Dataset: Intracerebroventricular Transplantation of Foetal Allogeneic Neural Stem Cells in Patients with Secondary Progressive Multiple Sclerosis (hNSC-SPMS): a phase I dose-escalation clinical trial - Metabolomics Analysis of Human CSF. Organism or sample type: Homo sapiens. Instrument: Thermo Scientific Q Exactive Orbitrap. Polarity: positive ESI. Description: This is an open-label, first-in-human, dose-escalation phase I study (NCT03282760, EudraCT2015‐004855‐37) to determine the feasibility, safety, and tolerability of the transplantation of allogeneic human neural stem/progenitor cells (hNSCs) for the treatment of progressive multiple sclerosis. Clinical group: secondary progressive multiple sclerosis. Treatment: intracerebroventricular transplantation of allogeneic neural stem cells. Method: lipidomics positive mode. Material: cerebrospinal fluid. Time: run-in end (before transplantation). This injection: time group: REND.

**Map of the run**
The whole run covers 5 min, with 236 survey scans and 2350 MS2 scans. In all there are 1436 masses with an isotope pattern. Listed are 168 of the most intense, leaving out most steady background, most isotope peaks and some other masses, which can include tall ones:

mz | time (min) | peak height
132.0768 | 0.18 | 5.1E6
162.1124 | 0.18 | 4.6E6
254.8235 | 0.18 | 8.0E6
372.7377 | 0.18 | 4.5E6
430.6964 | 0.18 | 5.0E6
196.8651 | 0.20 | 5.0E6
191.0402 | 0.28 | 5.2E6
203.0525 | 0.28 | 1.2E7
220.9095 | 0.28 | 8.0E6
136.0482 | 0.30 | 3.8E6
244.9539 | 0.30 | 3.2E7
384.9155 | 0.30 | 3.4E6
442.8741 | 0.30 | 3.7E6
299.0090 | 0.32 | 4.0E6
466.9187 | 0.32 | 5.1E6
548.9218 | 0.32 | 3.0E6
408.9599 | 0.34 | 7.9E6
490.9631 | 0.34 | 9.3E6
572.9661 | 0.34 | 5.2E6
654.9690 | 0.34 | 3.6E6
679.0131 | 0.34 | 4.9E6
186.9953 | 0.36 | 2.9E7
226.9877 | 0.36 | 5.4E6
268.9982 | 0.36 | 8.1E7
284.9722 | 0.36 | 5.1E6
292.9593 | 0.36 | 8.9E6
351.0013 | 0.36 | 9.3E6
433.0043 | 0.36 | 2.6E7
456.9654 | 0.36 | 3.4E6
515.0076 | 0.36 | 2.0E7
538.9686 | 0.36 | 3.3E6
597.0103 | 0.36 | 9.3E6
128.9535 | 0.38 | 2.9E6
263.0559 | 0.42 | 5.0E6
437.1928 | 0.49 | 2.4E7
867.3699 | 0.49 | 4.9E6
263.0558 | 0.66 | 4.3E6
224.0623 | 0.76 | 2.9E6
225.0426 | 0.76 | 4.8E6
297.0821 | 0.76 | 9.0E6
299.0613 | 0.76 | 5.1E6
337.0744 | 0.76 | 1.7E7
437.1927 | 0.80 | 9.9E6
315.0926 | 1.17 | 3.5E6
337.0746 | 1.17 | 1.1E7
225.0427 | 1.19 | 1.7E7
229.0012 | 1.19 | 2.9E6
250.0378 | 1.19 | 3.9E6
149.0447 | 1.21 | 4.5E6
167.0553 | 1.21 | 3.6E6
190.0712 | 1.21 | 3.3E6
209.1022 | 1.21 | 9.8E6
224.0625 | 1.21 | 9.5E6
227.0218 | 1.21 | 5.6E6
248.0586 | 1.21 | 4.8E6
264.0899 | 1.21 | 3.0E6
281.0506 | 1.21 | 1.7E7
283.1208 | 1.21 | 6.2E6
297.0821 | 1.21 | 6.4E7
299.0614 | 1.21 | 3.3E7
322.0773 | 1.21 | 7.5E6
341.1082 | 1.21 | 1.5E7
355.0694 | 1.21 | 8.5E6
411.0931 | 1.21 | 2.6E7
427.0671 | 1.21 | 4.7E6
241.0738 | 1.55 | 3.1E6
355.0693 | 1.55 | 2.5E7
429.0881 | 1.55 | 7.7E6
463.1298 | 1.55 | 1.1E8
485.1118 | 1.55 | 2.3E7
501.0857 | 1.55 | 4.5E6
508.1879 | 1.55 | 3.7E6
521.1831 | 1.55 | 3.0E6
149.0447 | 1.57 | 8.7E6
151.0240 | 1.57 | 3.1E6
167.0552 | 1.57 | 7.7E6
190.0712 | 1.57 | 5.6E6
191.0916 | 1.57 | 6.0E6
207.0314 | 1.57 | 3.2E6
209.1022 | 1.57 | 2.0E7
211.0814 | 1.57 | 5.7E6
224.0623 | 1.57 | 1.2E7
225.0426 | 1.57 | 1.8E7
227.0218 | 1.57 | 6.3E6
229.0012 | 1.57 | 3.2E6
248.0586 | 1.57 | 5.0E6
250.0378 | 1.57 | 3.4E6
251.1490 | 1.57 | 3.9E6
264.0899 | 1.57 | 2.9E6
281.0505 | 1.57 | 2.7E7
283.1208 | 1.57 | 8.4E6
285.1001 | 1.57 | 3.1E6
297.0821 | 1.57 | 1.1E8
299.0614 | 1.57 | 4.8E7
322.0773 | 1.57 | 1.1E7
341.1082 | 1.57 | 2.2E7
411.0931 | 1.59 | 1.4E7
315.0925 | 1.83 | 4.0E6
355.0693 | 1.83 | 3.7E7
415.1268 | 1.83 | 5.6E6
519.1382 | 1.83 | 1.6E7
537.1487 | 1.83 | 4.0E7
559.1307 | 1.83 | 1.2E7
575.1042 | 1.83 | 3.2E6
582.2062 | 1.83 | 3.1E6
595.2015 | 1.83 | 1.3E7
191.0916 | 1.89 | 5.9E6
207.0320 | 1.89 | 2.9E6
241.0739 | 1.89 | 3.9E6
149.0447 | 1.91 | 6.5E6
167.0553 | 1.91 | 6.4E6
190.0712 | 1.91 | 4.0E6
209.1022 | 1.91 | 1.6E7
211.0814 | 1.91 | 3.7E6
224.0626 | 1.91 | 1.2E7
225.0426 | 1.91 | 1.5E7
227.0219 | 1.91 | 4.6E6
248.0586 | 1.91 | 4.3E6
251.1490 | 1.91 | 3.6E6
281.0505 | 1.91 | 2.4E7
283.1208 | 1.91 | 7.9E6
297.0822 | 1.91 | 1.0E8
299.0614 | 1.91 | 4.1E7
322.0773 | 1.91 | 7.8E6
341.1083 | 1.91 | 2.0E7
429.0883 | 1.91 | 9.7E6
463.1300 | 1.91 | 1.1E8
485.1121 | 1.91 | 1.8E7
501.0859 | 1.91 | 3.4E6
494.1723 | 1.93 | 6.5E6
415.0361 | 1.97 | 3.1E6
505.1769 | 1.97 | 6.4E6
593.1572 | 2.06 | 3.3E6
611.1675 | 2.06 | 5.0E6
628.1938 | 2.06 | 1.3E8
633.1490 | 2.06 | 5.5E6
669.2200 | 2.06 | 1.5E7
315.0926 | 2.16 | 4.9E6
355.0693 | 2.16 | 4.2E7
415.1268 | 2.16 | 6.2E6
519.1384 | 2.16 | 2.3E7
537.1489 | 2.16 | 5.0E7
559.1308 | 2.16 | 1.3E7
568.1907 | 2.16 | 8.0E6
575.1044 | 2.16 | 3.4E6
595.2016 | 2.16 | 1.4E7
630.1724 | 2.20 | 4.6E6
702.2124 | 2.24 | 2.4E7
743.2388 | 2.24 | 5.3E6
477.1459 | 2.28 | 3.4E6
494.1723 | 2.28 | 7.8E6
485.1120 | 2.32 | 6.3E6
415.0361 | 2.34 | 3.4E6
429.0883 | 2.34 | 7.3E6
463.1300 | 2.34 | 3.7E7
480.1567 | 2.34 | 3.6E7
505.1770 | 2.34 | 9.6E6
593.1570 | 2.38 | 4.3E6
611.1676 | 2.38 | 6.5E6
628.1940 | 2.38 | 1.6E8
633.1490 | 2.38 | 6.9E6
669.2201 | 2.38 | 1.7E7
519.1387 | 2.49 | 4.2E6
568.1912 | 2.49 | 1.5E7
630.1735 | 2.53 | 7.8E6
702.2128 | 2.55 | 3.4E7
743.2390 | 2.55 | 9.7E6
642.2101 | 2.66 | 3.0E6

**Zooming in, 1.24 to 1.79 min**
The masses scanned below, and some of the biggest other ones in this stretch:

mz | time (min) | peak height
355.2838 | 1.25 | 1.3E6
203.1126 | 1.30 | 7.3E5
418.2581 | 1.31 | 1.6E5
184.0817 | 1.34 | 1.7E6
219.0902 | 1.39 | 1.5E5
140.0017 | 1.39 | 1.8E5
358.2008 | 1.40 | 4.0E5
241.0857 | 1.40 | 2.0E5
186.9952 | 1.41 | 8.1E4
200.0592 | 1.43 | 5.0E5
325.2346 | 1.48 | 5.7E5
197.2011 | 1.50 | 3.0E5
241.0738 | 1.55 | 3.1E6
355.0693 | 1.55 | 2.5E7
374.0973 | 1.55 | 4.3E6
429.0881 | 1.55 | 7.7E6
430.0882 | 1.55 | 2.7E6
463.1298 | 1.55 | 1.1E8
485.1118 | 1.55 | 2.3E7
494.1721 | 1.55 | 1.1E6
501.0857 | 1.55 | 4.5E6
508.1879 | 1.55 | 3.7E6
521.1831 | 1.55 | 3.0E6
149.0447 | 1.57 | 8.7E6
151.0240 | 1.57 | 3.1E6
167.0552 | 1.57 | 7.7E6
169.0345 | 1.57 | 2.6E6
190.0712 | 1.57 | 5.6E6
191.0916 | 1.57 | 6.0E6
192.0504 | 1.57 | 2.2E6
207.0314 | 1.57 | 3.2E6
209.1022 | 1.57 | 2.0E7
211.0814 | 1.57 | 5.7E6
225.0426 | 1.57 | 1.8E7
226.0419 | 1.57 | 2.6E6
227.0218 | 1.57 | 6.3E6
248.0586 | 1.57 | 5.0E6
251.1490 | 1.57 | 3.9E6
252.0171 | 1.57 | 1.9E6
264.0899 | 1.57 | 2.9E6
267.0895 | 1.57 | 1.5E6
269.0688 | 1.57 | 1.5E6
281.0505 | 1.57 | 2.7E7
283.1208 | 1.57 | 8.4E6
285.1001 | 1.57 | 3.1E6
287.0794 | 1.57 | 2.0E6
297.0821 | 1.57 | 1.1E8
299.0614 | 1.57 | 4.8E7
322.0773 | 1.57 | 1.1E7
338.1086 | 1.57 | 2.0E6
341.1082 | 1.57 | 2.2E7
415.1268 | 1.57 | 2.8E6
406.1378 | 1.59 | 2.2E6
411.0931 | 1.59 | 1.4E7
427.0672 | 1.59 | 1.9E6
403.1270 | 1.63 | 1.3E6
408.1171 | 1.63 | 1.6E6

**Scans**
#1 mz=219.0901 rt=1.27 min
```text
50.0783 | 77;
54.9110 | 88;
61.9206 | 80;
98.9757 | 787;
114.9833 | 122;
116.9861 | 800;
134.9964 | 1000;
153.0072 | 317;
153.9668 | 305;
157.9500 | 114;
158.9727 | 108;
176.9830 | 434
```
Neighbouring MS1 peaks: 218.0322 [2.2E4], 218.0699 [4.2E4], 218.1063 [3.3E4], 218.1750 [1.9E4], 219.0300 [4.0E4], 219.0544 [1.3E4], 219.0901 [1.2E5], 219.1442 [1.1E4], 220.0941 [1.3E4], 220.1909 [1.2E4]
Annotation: Probably not a sample metabolite as such: calcium adduct ion, CaC8H19O4+. (p = 0.91)

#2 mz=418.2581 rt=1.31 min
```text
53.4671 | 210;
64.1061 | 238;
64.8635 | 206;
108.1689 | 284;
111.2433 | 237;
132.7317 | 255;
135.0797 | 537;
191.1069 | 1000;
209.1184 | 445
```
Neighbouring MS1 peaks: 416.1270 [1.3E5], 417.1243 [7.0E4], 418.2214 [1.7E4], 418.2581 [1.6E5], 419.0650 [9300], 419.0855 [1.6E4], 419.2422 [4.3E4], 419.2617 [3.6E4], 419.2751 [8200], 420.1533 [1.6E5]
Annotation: Likely formula C24H32O5 ([M+NH4]+, ion C24H36NO5+).

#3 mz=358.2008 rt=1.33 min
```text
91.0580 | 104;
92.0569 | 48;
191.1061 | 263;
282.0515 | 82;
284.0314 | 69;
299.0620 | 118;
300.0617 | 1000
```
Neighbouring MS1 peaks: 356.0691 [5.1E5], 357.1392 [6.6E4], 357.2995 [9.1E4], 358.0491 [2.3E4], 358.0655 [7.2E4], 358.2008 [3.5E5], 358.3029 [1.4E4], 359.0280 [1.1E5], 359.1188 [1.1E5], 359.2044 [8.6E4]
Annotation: Ion formula probably C21H28NO4+. Much of the strong signal is not assigned to this ion.

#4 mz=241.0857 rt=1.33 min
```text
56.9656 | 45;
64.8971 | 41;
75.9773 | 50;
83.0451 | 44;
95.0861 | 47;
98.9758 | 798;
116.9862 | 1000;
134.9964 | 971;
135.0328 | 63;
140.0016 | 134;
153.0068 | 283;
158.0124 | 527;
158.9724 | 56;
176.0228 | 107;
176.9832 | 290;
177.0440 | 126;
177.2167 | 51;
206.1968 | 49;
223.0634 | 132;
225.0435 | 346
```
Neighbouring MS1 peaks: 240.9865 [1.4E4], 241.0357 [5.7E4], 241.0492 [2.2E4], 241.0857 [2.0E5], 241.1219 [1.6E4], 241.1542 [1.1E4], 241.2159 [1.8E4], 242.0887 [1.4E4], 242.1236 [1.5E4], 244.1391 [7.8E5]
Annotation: Probably not a sample metabolite as such: calcium adduct ion, CaC9H17N2O3+. (p = 0.76)

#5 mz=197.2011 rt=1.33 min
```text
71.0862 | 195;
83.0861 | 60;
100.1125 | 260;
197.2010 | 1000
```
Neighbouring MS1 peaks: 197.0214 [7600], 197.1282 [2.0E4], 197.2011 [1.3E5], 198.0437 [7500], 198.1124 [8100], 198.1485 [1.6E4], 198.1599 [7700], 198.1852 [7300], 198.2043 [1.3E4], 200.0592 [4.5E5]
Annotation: Likely formula C12H24N2 ([M+H]+, ion C12H25N2+). (p = 0.87).
Fragment ions:
  197.2010: C12H25N2+ (precursor)
  100.1125: C6H14N+ (loss of C6H11N)
  83.0861: C6H11+
  71.0862: C5H11+

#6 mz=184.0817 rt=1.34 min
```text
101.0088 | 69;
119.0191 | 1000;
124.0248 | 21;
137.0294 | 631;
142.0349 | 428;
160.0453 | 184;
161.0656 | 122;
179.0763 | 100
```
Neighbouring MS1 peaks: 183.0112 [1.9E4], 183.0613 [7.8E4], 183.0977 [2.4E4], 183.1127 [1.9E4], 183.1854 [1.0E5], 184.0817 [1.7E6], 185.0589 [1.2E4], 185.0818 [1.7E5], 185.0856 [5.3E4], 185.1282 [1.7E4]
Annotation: Probably not a sample metabolite as such: magnesium adduct ion, MgC7H14NO3+. (p = 0.67)

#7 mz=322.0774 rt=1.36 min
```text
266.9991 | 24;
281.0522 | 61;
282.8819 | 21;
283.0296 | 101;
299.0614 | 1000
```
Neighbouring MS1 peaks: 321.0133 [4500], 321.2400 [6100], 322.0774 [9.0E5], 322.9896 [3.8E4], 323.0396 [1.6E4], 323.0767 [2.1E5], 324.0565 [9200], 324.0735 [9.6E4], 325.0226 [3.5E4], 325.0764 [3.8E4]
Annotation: Likely siloxane background ion. (p = 0.95)

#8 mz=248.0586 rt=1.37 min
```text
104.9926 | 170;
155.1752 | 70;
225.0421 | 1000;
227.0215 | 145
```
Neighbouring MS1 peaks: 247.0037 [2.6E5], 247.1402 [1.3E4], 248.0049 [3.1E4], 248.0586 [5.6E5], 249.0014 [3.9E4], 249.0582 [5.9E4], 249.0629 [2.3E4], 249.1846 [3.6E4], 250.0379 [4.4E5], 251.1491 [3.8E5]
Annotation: Likely siloxane background ion. (p = 0.95)

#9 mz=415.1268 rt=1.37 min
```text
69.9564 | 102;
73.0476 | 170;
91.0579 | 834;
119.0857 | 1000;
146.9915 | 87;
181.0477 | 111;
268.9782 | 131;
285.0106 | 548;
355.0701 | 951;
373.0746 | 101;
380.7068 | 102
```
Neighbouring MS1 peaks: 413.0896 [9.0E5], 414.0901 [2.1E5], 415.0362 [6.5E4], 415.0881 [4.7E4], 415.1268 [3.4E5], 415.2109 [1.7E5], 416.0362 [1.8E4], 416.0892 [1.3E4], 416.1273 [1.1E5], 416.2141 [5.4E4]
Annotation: Likely siloxane background ion. (p = 0.95)

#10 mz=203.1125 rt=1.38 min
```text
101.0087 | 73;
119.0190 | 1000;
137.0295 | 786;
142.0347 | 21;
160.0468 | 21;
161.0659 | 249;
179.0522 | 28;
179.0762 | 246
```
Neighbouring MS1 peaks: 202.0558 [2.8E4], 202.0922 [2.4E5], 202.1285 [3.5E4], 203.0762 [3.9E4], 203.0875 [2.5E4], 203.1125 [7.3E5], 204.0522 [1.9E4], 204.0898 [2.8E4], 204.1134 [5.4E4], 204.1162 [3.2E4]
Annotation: Probably not a sample metabolite as such: magnesium adduct ion, MgC8H19O4+. (p = 0.80)

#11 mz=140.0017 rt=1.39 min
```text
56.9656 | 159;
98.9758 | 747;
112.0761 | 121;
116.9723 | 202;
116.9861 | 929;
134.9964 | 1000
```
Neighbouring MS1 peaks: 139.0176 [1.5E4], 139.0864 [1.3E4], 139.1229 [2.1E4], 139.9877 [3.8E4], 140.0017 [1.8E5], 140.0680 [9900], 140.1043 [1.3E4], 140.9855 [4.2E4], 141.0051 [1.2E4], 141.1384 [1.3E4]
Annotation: Likely inorganic or metal-containing ion. (p = 0.80)

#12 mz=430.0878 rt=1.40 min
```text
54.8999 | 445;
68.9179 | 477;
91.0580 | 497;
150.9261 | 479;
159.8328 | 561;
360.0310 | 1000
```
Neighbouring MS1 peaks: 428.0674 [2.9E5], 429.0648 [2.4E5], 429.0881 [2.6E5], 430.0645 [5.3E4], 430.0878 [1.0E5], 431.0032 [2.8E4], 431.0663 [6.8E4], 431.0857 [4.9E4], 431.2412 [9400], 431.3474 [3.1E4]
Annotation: Likely inorganic or metal-containing ion. (p = 0.65)

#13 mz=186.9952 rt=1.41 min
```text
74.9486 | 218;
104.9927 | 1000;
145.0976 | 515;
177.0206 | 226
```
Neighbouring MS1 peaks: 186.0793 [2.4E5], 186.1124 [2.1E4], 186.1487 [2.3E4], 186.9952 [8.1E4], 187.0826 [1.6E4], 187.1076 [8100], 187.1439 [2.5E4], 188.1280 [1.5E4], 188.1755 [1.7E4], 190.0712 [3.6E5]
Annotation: Ion formula probably C10H4O2P+. May be an in-source fragment. Much of the strong signal is not assigned to this ion.

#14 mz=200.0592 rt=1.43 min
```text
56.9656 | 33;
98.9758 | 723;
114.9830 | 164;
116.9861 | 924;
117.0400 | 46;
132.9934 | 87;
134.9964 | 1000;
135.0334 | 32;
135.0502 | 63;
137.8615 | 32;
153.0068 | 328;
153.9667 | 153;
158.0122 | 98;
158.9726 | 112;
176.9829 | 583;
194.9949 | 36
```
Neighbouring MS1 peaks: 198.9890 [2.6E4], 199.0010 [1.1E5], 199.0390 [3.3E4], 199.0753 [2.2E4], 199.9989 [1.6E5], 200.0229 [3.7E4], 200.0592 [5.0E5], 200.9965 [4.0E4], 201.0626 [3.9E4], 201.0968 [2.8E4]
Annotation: Probably not a sample metabolite as such: calcium adduct ion, CaC8H13N2Na+. (p = 0.68)

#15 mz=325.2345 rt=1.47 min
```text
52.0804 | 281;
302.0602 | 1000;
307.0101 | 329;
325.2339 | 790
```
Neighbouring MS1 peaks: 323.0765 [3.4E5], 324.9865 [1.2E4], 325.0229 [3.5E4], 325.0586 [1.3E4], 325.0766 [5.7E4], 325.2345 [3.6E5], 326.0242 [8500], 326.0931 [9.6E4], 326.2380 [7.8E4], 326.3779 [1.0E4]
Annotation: Ion formula probably C17H34NaO4+. This ion alone may not settle the call. Much of the strong signal is not assigned to this ion.

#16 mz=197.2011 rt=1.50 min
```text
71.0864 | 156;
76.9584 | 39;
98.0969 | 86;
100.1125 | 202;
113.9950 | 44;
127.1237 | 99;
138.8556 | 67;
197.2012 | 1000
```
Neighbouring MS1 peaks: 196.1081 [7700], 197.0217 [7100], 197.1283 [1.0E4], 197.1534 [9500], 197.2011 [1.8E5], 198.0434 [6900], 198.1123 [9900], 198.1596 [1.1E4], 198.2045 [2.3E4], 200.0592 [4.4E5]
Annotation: Ion formula C12H25N2+; adduct and structure open. (p = 0.99).
Fragment ions:
  197.2012: C12H25N2+ (precursor)
  127.1237: C7H15N2+ (loss of C5H10)
  100.1125: C6H14N+ (loss of C6H11N)
  98.0969: C6H12N+ (loss of C6H13N)
  71.0864: C5H11+

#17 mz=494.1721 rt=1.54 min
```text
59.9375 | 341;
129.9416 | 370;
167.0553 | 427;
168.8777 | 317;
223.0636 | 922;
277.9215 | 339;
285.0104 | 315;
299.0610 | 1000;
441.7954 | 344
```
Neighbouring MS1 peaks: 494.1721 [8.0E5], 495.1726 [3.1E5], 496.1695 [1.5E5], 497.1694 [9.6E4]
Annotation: Likely siloxane background ion. This scan alone may not settle the call. (p = 0.93)

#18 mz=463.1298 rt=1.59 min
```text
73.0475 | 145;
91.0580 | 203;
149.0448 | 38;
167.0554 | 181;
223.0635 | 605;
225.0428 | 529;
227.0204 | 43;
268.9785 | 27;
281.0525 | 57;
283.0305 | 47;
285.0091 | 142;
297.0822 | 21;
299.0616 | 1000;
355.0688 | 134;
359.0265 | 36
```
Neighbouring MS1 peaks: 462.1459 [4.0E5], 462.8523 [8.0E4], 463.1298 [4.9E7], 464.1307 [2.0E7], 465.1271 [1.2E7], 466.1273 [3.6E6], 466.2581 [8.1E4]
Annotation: Likely siloxane background ion. (p = 0.90)

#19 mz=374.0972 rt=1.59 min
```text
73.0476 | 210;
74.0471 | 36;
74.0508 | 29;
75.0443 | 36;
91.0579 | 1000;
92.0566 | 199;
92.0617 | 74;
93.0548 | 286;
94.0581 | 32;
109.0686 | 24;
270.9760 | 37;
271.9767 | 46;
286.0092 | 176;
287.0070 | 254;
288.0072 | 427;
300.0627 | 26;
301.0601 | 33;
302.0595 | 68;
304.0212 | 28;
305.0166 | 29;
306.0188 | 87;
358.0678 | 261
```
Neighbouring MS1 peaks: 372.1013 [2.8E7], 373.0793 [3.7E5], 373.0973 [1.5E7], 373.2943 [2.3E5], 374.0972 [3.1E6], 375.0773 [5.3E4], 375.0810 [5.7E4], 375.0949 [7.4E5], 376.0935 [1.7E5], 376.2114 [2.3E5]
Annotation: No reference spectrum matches. Ranked ion formulas (unconfirmed): C15H18F2N3O4S+ 0.55. If right, neutral C15H17F2N3O4S, [M+H]+. Under C15H18F2N3O4S+: assigned product ions: 358.0678 C14H14F2N3O4S+, 286.0092 C10H6F2N3O3S+, 93.0548 C3H9O3+, 91.0579 C4H11S+.

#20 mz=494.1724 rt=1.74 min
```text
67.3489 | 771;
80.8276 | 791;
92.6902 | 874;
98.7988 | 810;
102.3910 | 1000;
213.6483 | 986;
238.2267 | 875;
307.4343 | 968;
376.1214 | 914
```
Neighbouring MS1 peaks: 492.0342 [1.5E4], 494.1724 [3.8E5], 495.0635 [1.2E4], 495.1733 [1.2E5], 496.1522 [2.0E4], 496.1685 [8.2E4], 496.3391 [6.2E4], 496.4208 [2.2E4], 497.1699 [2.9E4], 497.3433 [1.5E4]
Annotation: Likely siloxane background ion. This scan alone may not settle the call. (p = 0.93)

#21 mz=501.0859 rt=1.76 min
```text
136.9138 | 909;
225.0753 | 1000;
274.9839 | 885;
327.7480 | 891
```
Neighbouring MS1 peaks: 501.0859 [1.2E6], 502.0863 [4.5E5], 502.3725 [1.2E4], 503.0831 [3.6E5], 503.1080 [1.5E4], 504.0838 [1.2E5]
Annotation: Ion formula probably C23H21F3KN2O3S+. This ion alone may not settle the call. (p = 0.88)

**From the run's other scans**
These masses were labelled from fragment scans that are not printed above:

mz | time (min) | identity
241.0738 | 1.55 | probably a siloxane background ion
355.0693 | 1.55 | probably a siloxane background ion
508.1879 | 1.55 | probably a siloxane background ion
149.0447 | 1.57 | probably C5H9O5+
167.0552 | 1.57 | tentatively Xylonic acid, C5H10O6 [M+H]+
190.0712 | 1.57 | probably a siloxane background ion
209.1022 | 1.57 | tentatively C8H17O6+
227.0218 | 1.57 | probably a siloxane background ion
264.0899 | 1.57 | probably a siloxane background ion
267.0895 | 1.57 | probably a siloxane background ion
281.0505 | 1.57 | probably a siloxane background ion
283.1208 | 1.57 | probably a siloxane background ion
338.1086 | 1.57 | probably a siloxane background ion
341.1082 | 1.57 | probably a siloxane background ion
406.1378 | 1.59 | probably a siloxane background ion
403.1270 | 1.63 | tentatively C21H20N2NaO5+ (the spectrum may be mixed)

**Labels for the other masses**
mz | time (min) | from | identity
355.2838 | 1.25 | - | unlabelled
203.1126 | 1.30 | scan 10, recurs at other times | probably a magnesium adduct ion (perhaps background, or a peak's tail)
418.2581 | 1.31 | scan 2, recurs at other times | probably C24H32O5 [M+NH4]+ (perhaps background, or a peak's tail)
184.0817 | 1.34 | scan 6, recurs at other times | probably a magnesium adduct ion (perhaps background, or a peak's tail)
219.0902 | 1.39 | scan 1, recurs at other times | probably a calcium adduct ion (perhaps background, or a peak's tail)
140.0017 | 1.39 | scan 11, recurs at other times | probably an inorganic or metal-containing ion (perhaps background, or a peak's tail)
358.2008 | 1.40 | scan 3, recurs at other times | tentatively C21H28NO4+ (the spectrum may be mixed) (perhaps background, or a peak's tail)
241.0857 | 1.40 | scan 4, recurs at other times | probably a calcium adduct ion (perhaps background, or a peak's tail)
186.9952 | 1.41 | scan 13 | tentatively C10H4O2P+ (the spectrum may be mixed)
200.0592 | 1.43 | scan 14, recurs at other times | probably a calcium adduct ion (perhaps background, or a peak's tail)
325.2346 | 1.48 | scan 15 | tentatively C17H34NaO4+ (the spectrum may be mixed)
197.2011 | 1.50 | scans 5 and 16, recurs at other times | probably C12H24N2 [M+H]+ (perhaps background, or a peak's tail)
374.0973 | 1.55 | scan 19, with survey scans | probably an isotope peak of 371.1007
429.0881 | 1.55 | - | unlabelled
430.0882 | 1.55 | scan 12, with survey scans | probably an isotope peak of 429.0881
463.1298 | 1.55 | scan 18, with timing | probably [M+H]+ of the molecule that gives 501.0857 (tentatively C23H21F3N2O3S)
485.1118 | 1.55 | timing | probably [M+Na]+ of the molecule that gives 501.0857 (tentatively C23H21F3N2O3S)
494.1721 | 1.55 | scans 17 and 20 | probably a siloxane background ion
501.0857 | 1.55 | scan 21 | tentatively C23H21F3KN2O3S+, which with 463.1298 and 485.1118 fits [M+K]+ of C23H21F3N2O3S
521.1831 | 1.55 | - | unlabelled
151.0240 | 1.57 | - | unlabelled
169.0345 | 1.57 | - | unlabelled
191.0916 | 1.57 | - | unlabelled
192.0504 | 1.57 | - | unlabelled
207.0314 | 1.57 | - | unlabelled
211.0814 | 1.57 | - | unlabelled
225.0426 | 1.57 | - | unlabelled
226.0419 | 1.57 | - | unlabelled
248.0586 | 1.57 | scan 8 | probably a siloxane background ion
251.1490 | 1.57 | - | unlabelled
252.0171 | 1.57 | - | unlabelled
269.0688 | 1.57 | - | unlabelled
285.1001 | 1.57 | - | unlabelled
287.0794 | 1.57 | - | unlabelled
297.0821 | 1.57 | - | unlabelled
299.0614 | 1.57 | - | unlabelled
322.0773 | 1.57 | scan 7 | probably a siloxane background ion
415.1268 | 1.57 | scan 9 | probably a siloxane background ion
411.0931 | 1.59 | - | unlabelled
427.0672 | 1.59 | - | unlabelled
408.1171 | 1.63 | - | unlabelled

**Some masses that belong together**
- At 1.55 min, 3 masses probably come from one molecule, C23H21F3N2O3S: 501.0857 [M+K]+, 463.1298 [M+H]+ and 485.1118 [M+Na]+.